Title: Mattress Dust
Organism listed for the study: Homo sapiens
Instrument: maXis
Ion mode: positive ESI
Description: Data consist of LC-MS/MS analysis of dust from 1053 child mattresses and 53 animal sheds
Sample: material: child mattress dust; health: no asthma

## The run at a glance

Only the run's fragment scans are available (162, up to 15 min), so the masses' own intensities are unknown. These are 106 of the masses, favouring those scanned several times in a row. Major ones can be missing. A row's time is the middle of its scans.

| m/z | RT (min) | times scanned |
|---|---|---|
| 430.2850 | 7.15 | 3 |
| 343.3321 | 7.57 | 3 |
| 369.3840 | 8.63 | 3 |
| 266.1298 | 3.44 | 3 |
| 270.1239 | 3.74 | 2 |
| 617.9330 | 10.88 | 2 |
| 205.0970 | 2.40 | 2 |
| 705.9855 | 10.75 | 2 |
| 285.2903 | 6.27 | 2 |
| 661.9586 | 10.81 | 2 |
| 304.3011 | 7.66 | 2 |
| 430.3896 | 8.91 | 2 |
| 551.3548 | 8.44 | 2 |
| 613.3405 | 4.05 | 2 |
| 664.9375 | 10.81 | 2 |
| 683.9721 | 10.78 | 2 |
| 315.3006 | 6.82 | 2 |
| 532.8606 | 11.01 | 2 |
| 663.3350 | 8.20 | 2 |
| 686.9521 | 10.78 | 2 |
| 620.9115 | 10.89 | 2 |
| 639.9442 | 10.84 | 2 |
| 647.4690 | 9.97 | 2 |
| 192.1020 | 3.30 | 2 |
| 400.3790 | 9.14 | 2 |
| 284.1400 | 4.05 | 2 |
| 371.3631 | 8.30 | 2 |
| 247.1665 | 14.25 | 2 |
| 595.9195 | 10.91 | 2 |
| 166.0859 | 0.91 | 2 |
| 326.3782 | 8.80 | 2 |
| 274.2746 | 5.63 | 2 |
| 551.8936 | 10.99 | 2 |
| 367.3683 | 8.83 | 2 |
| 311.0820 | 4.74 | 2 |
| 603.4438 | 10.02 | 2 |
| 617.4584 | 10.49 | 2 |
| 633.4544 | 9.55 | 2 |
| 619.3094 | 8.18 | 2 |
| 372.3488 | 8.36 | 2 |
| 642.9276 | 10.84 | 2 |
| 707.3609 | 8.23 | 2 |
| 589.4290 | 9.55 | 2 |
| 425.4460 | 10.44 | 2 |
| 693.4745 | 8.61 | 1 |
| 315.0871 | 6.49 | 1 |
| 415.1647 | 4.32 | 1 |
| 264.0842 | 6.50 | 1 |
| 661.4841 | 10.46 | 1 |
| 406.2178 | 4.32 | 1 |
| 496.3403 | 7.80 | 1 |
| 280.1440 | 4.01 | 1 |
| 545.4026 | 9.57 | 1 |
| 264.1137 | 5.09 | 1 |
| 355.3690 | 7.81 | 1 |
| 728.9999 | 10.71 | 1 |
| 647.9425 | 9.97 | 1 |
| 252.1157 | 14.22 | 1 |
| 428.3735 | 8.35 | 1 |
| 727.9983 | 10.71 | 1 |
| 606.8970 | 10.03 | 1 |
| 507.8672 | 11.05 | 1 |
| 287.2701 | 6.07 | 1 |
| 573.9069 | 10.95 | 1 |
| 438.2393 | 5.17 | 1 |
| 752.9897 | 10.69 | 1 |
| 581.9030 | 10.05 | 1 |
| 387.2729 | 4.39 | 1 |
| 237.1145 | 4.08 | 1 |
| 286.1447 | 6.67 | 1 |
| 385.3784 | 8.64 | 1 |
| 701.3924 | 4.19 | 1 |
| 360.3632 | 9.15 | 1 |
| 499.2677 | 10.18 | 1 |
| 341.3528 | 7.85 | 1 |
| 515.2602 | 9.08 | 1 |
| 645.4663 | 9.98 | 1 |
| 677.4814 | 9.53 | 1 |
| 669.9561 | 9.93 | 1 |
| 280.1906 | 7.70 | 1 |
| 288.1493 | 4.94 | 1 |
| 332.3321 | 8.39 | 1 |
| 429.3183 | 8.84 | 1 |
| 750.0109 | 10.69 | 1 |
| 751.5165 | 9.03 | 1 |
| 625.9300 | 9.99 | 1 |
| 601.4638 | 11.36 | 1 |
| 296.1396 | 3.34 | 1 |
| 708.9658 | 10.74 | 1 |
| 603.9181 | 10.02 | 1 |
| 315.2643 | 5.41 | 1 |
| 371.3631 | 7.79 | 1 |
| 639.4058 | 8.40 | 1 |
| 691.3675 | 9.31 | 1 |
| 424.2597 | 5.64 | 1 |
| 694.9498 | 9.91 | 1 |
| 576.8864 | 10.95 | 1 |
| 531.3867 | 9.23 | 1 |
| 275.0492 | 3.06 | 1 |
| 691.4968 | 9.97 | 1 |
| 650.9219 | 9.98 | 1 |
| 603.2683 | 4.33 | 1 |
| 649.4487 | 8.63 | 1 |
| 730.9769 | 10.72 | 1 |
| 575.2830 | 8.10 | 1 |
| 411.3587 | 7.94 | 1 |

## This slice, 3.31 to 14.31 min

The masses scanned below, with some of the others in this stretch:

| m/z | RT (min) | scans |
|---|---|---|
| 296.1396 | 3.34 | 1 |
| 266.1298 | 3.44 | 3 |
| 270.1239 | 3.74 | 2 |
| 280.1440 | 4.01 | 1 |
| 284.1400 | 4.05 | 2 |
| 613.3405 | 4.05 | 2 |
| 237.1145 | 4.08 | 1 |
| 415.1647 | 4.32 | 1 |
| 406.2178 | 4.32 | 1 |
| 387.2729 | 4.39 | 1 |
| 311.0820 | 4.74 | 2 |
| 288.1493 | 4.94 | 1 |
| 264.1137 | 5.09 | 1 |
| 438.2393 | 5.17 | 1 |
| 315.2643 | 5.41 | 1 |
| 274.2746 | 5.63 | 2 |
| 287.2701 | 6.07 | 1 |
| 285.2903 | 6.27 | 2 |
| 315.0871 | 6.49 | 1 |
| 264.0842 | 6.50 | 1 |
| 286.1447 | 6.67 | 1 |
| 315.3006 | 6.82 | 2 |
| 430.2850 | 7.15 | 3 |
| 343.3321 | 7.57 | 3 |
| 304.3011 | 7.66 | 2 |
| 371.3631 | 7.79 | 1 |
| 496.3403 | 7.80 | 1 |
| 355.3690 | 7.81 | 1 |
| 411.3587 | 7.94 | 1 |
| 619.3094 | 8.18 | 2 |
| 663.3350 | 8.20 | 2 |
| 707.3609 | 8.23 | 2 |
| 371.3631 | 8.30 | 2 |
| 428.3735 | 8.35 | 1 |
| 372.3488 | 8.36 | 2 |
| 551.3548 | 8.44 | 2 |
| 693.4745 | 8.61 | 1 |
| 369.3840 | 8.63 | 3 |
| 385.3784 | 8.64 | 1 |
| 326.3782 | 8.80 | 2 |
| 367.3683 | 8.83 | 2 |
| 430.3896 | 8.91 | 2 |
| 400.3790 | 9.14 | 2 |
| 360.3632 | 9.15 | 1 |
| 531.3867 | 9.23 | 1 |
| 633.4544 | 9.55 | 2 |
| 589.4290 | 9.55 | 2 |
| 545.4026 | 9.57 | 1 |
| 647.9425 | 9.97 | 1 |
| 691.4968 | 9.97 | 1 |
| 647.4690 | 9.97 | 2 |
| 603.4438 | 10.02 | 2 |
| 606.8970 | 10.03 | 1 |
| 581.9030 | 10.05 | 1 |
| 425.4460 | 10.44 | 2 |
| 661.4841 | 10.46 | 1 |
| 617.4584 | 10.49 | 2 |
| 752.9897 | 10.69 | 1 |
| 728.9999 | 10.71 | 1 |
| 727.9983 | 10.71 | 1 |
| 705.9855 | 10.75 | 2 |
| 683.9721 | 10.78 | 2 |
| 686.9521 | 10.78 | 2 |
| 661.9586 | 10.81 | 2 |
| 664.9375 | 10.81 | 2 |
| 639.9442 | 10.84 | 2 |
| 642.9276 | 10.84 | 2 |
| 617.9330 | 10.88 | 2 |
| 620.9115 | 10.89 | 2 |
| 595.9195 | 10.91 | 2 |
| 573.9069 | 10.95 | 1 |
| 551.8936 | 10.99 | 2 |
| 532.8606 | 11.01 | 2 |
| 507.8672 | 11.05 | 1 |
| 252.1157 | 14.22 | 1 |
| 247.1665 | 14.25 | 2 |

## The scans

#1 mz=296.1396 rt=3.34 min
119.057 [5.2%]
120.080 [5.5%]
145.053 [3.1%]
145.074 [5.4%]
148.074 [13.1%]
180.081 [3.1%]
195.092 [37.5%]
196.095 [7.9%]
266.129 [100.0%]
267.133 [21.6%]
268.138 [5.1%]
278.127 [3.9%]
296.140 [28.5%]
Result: Ion formula probably C17H18N3O2+. Estimated probability 0.86.
Assigned peaks:
m/z 120.080 C8H10N+
m/z 145.074 C9H9N2+
m/z 148.074 C9H10NO+
m/z 195.092 C13H11N2+
m/z 266.129 C16H16N3O+ loss of CH2O
m/z 296.140 precursor

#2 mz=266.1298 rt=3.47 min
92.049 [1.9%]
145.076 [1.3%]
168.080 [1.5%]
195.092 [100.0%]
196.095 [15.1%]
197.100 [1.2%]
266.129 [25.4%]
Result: Ion C16H16N3O+, likely [M+H]+ of C16H15N3O; structure open. Estimated probability 0.86.
Assigned peaks:
m/z 195.092 C13H11N2+ loss of C3H5NO
m/z 266.129 precursor

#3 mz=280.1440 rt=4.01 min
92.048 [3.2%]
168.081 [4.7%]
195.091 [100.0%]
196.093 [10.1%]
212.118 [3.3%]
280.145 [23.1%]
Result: Ion C17H18N3O+, likely [M+H]+ of C17H17N3O; structure open. Estimated probability 0.78.
Chance of each structure for C17H17N3O [M+H]+:
CN1CCN2c3ncccc3Cc3ccccc3C2C1=O: 0.22
none of these: 0.78
Assigned peaks:
m/z 168.081 C12H10N+
m/z 195.091 C13H11N2+ loss of C4H7NO
m/z 280.145 precursor

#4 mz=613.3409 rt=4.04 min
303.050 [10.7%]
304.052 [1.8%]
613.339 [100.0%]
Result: Ion formula C26H54NaO14+; adduct and structure open. This ion alone may not settle the call.

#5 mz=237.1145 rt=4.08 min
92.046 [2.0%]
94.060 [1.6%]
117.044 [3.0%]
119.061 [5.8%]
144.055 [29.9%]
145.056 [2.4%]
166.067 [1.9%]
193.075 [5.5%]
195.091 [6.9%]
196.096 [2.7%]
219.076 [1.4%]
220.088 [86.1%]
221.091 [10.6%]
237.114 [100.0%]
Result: Ion formula probably C14H13N4+. Estimated probability 0.56.
Chance of each structure for C14H12N4 [M+H]+:
2-N-phenylquinazoline-2,4-diamine, Nc1nc(Nc2ccccc2)nc2ccccc12: 0.29
none of these: 0.71
Assigned peaks:
m/z 119.061 C7H7N2+
m/z 144.055 C8H6N3+ loss of C6H7N
m/z 193.075 C13H9N2+ loss of CH4N2
m/z 195.091 C13H11N2+ loss of CH2N2
m/z 220.088 C14H10N3+ loss of NH3
m/z 237.114 precursor

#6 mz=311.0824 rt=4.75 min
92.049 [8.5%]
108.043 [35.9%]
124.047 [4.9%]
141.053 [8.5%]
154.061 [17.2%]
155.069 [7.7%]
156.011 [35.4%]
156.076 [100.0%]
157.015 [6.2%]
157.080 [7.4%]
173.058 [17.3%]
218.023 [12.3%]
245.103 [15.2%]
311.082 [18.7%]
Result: Likely Sulfadimethoxine, COc1cc(NS(=O)(=O)c2ccc(N)cc2)nc(OC)n1 (C12H14N4O4S, [M+H]+). Estimated probability 0.78. Likely class: Benzene and substituted derivatives.
Chance of each structure for C12H14N4O4S [M+H]+:
Sulfadimethoxine, COc1cc(NS(=O)(=O)c2ccc(N)cc2)nc(OC)n1: 0.78
sulphamoprine, COc1cc(OC)nc(NS(=O)(=O)c2ccc(N)cc2)n1: 0.09
Sulfadoxine, COc1ncnc(NS(=O)(=O)c2ccc(N)cc2)c1OC: 0.05
none of these: 0.08
Assigned peaks:
m/z 92.049 C6H6N+ (piece *c1ccc(N)cc1)
m/z 108.043 C6H6NO+
m/z 154.061 C6H8N3O2+ (piece *Nc1cc(OC)nc(OC)n1)
m/z 155.069 C8H11O3+
m/z 156.011 C6H6NO2S+ (piece *S(=O)(=O)c1ccc(N)cc1)
m/z 156.076 C6H10N3O2+ (piece *Nc1cc(OC)nc(OC)n1)
m/z 218.023 C6H8N3O4S+ (piece *S(=O)(=O)Nc1cc(OC)nc(OC)n1)
m/z 245.103 C12H13N4O2+ loss of H2O2S
m/z 311.082 precursor

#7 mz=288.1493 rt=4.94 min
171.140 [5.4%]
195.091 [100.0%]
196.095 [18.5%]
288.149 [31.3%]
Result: Tentatively C.I. Basic Red 9, N=C1C=CC(=C(c2ccc(N)cc2)c2ccc(N)cc2)C=C1 (C19H17N3, [M+H]+). Estimated probability 0.57.
Chance of each structure for C19H17N3 [M+H]+:
C.I. Basic Red 9, N=C1C=CC(=C(c2ccc(N)cc2)c2ccc(N)cc2)C=C1: 0.57
Triphenylguanidine, c1ccc(N=C(Nc2ccccc2)Nc2ccccc2)cc1: 0.04
N=C1C=CC(=C(c2cccc(N)c2)c2cccc(N)c2)C=C1: 0.03
none of these: 0.36
Assigned peaks:
m/z 195.091 C13H11N2+ loss of C6H7N
m/z 288.149 precursor

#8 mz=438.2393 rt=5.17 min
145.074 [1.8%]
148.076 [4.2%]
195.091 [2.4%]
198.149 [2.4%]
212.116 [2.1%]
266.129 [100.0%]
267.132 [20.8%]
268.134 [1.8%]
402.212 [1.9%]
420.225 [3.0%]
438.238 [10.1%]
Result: Ranked ion formulas (unconfirmed): C25H32N3O4+ 0.51. If right, neutral C25H31N3O4, [M+H]+. Under C25H32N3O4+: peaks explained: 266.129 C16H16N3O+, 148.076 C9H10NO+.

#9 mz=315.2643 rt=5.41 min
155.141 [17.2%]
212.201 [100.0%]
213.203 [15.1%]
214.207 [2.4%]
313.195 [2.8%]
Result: Tentatively 2-[3-(decanoylamino)propyl-dimethylazaniumyl]acetate, CCCCCCCCCC(=O)NCCC[N+](C)(C)CC(=O)[O-] (C17H34N2O3, [M+H]+). Estimated probability 0.54.
Chance of each structure for C17H34N2O3 [M+H]+:
2-[3-(decanoylamino)propyl-dimethylazaniumyl]acetate, CCCCCCCCCC(=O)NCCC[N+](C)(C)CC(=O)[O-]: 0.54
none of these: 0.46
Assigned peaks:
m/z 155.141 C10H19O+
m/z 212.201 C13H26NO+

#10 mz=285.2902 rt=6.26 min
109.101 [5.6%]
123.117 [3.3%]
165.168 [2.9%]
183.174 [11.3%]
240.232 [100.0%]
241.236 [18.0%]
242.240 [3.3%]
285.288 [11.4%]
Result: [M+H]+ of C17H36N2O; probably N-[3-(Dimethylamino)propyl]dodecanamide, CCCCCCCCCCCC(=O)NCCCN(C)C or a near isomer. Estimated probability 0.90. Likely class: Fatty Acyls.
Assigned peaks:
m/z 109.101 C8H13+
m/z 183.174 C12H23O+
m/z 240.232 C15H30NO+ loss of C2H7N
m/z 285.288 precursor

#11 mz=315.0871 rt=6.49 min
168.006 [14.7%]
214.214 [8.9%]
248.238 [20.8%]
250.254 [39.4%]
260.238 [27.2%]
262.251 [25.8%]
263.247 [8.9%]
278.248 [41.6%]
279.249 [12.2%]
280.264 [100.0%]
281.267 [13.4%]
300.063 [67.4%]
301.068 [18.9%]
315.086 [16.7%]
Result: Ion formula probably C17H15O6+. A better scan would help confirm this. Much of the strong signal is not assigned to this ion.

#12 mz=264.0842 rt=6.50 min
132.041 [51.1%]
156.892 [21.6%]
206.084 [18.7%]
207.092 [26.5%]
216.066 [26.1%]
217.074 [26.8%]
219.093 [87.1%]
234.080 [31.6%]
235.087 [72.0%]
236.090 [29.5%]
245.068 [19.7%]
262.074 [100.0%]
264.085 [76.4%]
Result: Likely calcium adduct ion: CaC11H18N3S+. Estimated probability 0.65.

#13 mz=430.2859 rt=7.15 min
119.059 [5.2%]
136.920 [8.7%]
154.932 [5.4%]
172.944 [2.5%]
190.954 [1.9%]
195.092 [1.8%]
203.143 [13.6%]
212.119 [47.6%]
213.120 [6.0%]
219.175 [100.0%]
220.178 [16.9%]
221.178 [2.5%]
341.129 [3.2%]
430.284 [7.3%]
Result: Ion formula probably C28H36N3O+. Estimated probability 0.63.
Chance of each structure for C28H35N3O [M+H]+:
CC(C)(C)c1cc(CNC(=Nc2ccccc2)Nc2ccccc2)cc(C(C)(C)C)c1O (in silico): 0.13
none of these: 0.87
Assigned peaks:
m/z 119.059 C7H7N2+
m/z 203.143 C14H19O+
m/z 212.119 C13H14N3+
m/z 219.175 C15H23O+
m/z 430.284 precursor

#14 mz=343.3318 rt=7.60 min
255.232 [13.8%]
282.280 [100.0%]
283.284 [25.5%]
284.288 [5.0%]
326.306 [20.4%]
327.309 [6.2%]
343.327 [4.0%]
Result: Ion C20H43N2O2+, likely [M+H]+ of C20H42N2O2; structure open. Estimated probability 0.99.
Assigned peaks:
m/z 255.232 C16H31O2+ loss of C4H12N2
m/z 282.280 C18H36NO+ loss of C2H7NO
m/z 326.306 C20H40NO2+ loss of NH3

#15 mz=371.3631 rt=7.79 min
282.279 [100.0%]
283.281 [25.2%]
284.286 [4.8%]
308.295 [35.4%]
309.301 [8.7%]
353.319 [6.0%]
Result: Ion C22H47N2O2+, likely [M+H]+ of C22H46N2O2; structure open. A better scan would help confirm this. Estimated probability 0.92.
Assigned peaks:
m/z 282.279 C18H36NO+ loss of C4H11NO
m/z 308.295 C20H38NO+

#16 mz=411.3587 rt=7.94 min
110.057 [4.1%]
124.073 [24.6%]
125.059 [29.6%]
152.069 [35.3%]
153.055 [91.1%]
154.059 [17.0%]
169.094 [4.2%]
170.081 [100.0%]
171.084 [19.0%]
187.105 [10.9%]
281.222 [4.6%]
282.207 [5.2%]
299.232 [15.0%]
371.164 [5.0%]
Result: Ion formula probably C24H47N2O3+. This ion alone may not settle the call. Estimated probability 0.59.
Assigned peaks:
m/z 125.059 C7H9O2+
m/z 152.069 C8H10NO2+
m/z 153.055 C8H9O3+
m/z 170.081 C8H12NO3+
m/z 281.222 C16H29N2O2+
m/z 282.207 C16H28NO3+
m/z 299.232 C16H31N2O3+

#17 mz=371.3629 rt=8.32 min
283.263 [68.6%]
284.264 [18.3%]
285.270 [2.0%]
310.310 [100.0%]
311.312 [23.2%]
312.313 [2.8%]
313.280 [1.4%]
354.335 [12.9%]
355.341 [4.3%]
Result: Ion C22H47N2O2+, likely [M+H]+ of C22H46N2O2; structure open. Estimated probability 0.98.
Assigned peaks:
m/z 283.263 C18H35O2+ loss of C4H12N2
m/z 310.310 C20H40NO+ loss of C2H7NO
m/z 354.335 C22H44NO2+ loss of NH3

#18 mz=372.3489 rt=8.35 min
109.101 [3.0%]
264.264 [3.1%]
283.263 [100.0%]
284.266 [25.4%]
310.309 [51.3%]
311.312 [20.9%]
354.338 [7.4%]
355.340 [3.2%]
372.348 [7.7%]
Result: Ion C22H46NO3+, likely [M+H]+ of C22H45NO3; structure open. Estimated probability 0.82.
Chance of each structure for C22H46NO3 [M]+:
2-hexadecanoyloxyethyl-(2-hydroxyethyl)-dimethylazanium, CCCCCCCCCCCCCCCC(=O)OCC[N+](C)(C)CCO: 0.11
none of these: 0.89
Assigned peaks:
m/z 283.263 C18H35O2+ loss of C4H11NO
m/z 310.309 C20H40NO+ loss of C2H6O2
m/z 354.338 C22H44NO2+ loss of H2O
m/z 372.348 precursor

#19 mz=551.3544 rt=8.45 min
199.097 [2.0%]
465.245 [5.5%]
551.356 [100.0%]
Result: Ion formula probably C31H51O8+. A better scan would help confirm this. Estimated probability 0.82.
Assigned peaks:
m/z 199.097 C10H15O4+
m/z 465.245 C25H37O8+ loss of C6H14
m/z 551.356 precursor

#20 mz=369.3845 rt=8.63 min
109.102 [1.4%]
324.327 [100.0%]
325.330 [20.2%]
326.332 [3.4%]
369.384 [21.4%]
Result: [M+H]+ of C23H48N2O; probably Stearamidopropyl dimethylamine, CCCCCCCCCCCCCCCCCC(=O)NCCCN(C)C or a near isomer. Estimated probability 0.80. Likely class: Fatty Acyls.
Assigned peaks:
m/z 324.327 C21H42NO+ loss of C2H7N
m/z 369.384 precursor

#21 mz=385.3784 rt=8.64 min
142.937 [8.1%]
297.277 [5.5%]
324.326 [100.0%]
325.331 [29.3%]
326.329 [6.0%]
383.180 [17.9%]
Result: Ion C23H49N2O2+, likely [M+H]+ of C23H48N2O2; structure open. Estimated probability 0.71.
Chance of each structure for C23H48N2O2 [M+H]+:
N,N-dimethyl-3-(octadecanoylamino)propan-1-amine oxide, CCCCCCCCCCCCCCCCCC(=O)NCCC[N+](C)(C)[O-]: 0.49
none of these: 0.51
Assigned peaks:
m/z 297.277 C19H37O2+ loss of C4H12N2
m/z 324.326 C21H42NO+ loss of C2H7NO

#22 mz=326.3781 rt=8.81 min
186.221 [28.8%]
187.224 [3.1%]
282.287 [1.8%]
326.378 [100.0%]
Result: Tentatively Didecyl-dimethylammonium, CCCCCCCCCC[N+](C)(C)CCCCCCCCCC or a related isomer (C22H48N, [M]+). Estimated probability 0.68. Likely class: Organonitrogen compounds.
Assigned peaks:
m/z 186.221 C12H28N+
m/z 326.378 precursor

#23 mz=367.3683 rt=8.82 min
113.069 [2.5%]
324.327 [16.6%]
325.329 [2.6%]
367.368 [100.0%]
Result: Ion formula probably C23H47N2O+. Estimated probability 0.59.
Assigned peaks:
m/z 324.327 C21H42NO+ loss of C2H5N
m/z 367.368 precursor

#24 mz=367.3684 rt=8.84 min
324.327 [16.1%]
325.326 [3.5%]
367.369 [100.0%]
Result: Ion formula probably C23H47N2O+. Estimated probability 0.59.
Assigned peaks:
m/z 324.327 C21H42NO+ loss of C2H5N
m/z 367.369 precursor

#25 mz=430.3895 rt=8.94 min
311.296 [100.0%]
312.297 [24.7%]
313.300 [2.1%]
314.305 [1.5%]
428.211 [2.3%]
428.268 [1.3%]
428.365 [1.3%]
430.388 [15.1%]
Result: Tentatively bis(2-hydroxyethyl)-methyl-(2-octadecanoyloxyethyl)azanium, CCCCCCCCCCCCCCCCCC(=O)OCC[N+](C)(CCO)CCO or a related isomer (C25H52NO4, [M]+). Estimated probability 0.62.
Assigned peaks:
m/z 311.296 C20H39O2+
m/z 430.388 precursor

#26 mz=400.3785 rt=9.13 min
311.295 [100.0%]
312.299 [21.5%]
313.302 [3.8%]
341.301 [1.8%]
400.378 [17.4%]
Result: Tentatively 2-hydroxyethyl-dimethyl-(2-octadecanoyloxyethyl)azanium, CCCCCCCCCCCCCCCCCC(=O)OCC[N+](C)(C)CCO or a related isomer (C24H50NO3, [M]+). Estimated probability 0.59.
Assigned peaks:
m/z 311.295 C20H39O2+ loss of C4H11NO
m/z 400.378 precursor

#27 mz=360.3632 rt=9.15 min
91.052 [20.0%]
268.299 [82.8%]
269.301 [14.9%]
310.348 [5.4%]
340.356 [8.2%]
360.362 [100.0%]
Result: [M]+ of C25H46N; probably Cetalkonium, CCCCCCCCCCCCCCCC[N+](C)(C)Cc1ccccc1 or a near isomer. Estimated probability 0.83.
Assigned peaks:
m/z 268.299 C18H38N+ loss of C7H8
m/z 310.348 C21H44N+ loss of C4H2
m/z 360.362 precursor

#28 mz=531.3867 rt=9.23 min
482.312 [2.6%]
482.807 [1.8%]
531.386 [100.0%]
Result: Ion formula probably C27H56NaO8+. This ion alone may not settle the call.

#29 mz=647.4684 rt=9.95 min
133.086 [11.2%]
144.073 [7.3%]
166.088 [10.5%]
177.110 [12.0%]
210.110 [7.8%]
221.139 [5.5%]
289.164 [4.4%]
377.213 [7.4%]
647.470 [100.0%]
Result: Ion C33H68NaO10+, likely [M+Na]+ of C33H68O10; structure open. Estimated probability 0.76.
Chance of each structure for C33H68O10 [M+Na]+:
CCCCCCCCCCCCCCCOCCOCCOCCOCCOCCOCCOCCOCCOCCO: 0.39
CCCCCCCCCCCCCOCCOCCOCCOCCOCCOCCOCCOCCOCCOCC: 0.12
CCCCCCCCCCCCOCC(C)OCC(C)OCC(C)OCCOCCOCCOCCOCCOCCO: 0.05
none of these: 0.44
Assigned peaks:
m/z 133.086 C6H13O3+
m/z 177.110 C8H17O4+
m/z 221.139 C10H21O5+
m/z 377.213 C16H34NaO8+
m/z 647.470 precursor

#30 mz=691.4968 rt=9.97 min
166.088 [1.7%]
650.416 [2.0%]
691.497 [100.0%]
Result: Ion formula probably C35H72NaO11+. A better scan would help confirm this.

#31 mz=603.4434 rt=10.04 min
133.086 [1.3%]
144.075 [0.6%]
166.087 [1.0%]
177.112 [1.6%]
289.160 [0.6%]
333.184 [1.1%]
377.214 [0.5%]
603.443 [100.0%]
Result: Ion C31H64NaO9+, likely [M+Na]+ of C31H64O9; structure open. Estimated probability 0.77.
Chance of each structure for C31H64O9 [M+Na]+:
CCCCCCCCCCCCCCCOCCOCCOCCOCCOCCOCCOCCOCCO: 0.28
CCCCCCCCCCCCCOCCOCCOCCOCCOCCOCCOCCOCCOCC: 0.16
CCCCCCCCCCCCOCC(C)OCC(C)OCC(C)OCCOCCOCCOCCOCCO: 0.04
none of these: 0.52
Assigned peaks:
m/z 333.184 C14H30NaO7+
m/z 377.214 C16H34NaO8+
m/z 603.443 precursor

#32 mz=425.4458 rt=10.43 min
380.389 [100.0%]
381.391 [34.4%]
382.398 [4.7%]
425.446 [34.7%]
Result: Tentatively N-[3-(dimethylamino)propyl]docosanamide, CCCCCCCCCCCCCCCCCCCCCC(=O)NCCCN(C)C or a related isomer (C27H56N2O, [M+H]+). Estimated probability 0.62. Likely class: Fatty Acyls.
Assigned peaks:
m/z 380.389 C25H50NO+ loss of C2H7N
m/z 425.446 precursor

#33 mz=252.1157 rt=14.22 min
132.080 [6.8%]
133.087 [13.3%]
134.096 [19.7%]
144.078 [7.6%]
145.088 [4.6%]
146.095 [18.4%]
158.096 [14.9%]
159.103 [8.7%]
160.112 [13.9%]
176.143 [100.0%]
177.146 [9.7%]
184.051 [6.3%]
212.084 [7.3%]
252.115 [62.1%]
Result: Ranked ion formulas (unconfirmed): C12H18N3OS+ 0.32. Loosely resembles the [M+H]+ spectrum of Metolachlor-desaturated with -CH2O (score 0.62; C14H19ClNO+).

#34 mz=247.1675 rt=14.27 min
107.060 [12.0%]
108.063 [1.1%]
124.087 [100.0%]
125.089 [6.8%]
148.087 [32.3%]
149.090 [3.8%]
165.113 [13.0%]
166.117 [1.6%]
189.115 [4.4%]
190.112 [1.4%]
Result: Ion formula probably C12H19N6+. Estimated probability 0.74.
Assigned peaks:
m/z 107.060 C6H7N2+
m/z 124.087 C6H10N3+
m/z 148.087 C8H10N3+ loss of C4H9N3
m/z 165.113 C8H13N4+ loss of C4H6N2
m/z 189.115 C10H13N4+ loss of C2H6N2

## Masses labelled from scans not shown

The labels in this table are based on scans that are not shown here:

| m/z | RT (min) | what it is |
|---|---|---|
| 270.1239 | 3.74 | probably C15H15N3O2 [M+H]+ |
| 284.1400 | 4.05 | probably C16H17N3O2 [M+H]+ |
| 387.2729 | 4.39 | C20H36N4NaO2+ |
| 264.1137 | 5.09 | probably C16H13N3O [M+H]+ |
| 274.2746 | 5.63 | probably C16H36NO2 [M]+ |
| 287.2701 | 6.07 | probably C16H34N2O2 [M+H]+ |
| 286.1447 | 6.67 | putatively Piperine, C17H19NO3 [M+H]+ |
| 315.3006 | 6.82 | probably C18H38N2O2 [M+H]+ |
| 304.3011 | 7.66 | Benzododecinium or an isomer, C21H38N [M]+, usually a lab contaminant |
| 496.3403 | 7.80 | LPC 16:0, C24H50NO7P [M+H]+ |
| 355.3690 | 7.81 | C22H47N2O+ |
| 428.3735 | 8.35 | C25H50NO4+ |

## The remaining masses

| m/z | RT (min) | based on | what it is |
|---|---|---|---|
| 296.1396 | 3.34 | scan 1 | tentatively C17H18N3O2+ |
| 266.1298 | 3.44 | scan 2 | probably C16H15N3O [M+H]+ |
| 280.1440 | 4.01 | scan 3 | probably C17H17N3O [M+H]+ |
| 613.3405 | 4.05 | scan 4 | probably C26H54NaO14+ |
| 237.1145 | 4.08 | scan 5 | tentatively C14H13N4+ |
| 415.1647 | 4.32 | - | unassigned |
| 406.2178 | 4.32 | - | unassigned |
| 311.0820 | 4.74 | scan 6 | likely Sulfadimethoxine, C12H14N4O4S [M+H]+, often an added standard |
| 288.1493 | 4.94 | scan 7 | tentatively C.I. Basic Red 9, C19H17N3 [M+H]+, usually a lab contaminant |
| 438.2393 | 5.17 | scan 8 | unassigned |
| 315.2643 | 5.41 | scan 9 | tentatively 2-[3-(decanoylamino)propyl-dimethylazaniumyl]acetate, C17H34N2O3 [M+H]+, usually a lab contaminant |
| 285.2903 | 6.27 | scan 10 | likely N-[3-(Dimethylamino)propyl]dodecanamide or an isomer, C17H36N2O [M+H]+, usually a lab contaminant |
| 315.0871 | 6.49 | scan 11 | tentatively C17H15O6+ (the spectrum may be mixed) |
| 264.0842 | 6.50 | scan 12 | probably a calcium adduct ion |
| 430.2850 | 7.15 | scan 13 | tentatively C28H36N3O+ |
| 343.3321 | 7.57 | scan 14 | probably C20H42N2O2 [M+H]+ |
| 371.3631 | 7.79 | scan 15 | probably C22H46N2O2 [M+H]+ |
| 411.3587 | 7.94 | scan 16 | tentatively C24H47N2O3+ |
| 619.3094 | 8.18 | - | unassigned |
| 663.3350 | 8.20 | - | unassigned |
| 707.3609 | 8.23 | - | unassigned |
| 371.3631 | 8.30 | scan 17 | probably C22H46N2O2 [M+H]+ |
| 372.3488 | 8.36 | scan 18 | probably C22H45NO3 [M+H]+ |
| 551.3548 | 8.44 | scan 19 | tentatively C31H51O8+ |
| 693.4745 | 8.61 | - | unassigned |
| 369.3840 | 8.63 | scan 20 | likely Stearamidopropyl dimethylamine or an isomer, C23H48N2O [M+H]+, usually a lab contaminant |
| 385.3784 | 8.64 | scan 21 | probably C23H48N2O2 [M+H]+ |
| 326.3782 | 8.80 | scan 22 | tentatively Didecyl-dimethylammonium or an isomer, C22H48N [M]+, usually a lab contaminant |
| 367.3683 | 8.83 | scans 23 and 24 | tentatively C23H47N2O+ |
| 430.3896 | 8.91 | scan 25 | tentatively bis(2-hydroxyethyl)-methyl-(2-octadecanoyloxyethyl)azanium or an isomer, C25H52NO4 [M]+, usually a lab contaminant |
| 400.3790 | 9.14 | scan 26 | tentatively 2-hydroxyethyl-dimethyl-(2-octadecanoyloxyethyl)azanium or an isomer, C24H50NO3 [M]+, usually a lab contaminant |
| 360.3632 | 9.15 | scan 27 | likely Cetalkonium or an isomer, C25H46N [M]+, usually a lab contaminant |
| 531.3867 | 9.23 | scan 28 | tentatively C27H56NaO8+ |
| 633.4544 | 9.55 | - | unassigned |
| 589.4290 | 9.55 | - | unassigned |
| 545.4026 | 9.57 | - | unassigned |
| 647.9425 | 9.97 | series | likely a PEG-type polymer or detergent, one of a series 44.026 Da apart in neutral mass |
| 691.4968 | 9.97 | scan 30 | tentatively C35H72NaO11+ |
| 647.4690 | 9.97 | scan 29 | probably C33H68O10 [M+Na]+ |
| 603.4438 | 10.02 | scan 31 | probably C31H64O9 [M+Na]+ |
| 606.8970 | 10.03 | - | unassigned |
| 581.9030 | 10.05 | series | likely a PEG-type polymer or detergent, one of a series 44.026 Da apart in neutral mass |
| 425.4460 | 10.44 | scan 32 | tentatively N-[3-(dimethylamino)propyl]docosanamide or an isomer, C27H56N2O [M+H]+, usually a lab contaminant |
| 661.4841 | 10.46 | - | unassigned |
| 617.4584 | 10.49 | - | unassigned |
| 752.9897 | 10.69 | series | likely a PEG-type polymer or detergent, one of a series 44.026 Da apart in neutral mass |
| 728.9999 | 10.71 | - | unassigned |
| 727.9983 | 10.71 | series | likely a PEG-type polymer or detergent, one of a series 44.026 Da apart in neutral mass |
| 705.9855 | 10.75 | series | likely a PEG-type polymer or detergent, one of a series 44.026 Da apart in neutral mass |
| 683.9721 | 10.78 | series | likely a PEG-type polymer or detergent, one of a series 44.026 Da apart in neutral mass |
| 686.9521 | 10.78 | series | likely a PEG-type polymer or detergent, one of a series 44.026 Da apart in neutral mass |
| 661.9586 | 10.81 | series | likely a PEG-type polymer or detergent, one of a series 44.026 Da apart in neutral mass |
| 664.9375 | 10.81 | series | likely a PEG-type polymer or detergent, one of a series 44.026 Da apart in neutral mass |
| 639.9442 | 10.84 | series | likely a PEG-type polymer or detergent, one of a series 44.026 Da apart in neutral mass |
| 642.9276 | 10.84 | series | likely a PEG-type polymer or detergent, one of a series 44.026 Da apart in neutral mass |
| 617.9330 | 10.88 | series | likely a PEG-type polymer or detergent, one of a series 44.026 Da apart in neutral mass |
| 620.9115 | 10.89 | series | likely a PEG-type polymer or detergent, one of a series 44.026 Da apart in neutral mass |
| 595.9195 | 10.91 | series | likely a PEG-type polymer or detergent, one of a series 44.026 Da apart in neutral mass |
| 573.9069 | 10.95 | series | likely a PEG-type polymer or detergent, one of a series 44.026 Da apart in neutral mass |
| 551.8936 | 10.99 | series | likely a PEG-type polymer or detergent, one of a series 44.026 Da apart in neutral mass |
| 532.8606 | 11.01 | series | likely a PEG-type polymer or detergent, one of a series 44.026 Da apart in neutral mass |
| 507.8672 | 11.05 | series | likely a PEG-type polymer or detergent, one of a series 44.026 Da apart in neutral mass |
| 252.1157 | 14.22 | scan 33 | unassigned |
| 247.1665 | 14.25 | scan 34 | tentatively C12H19N6+ |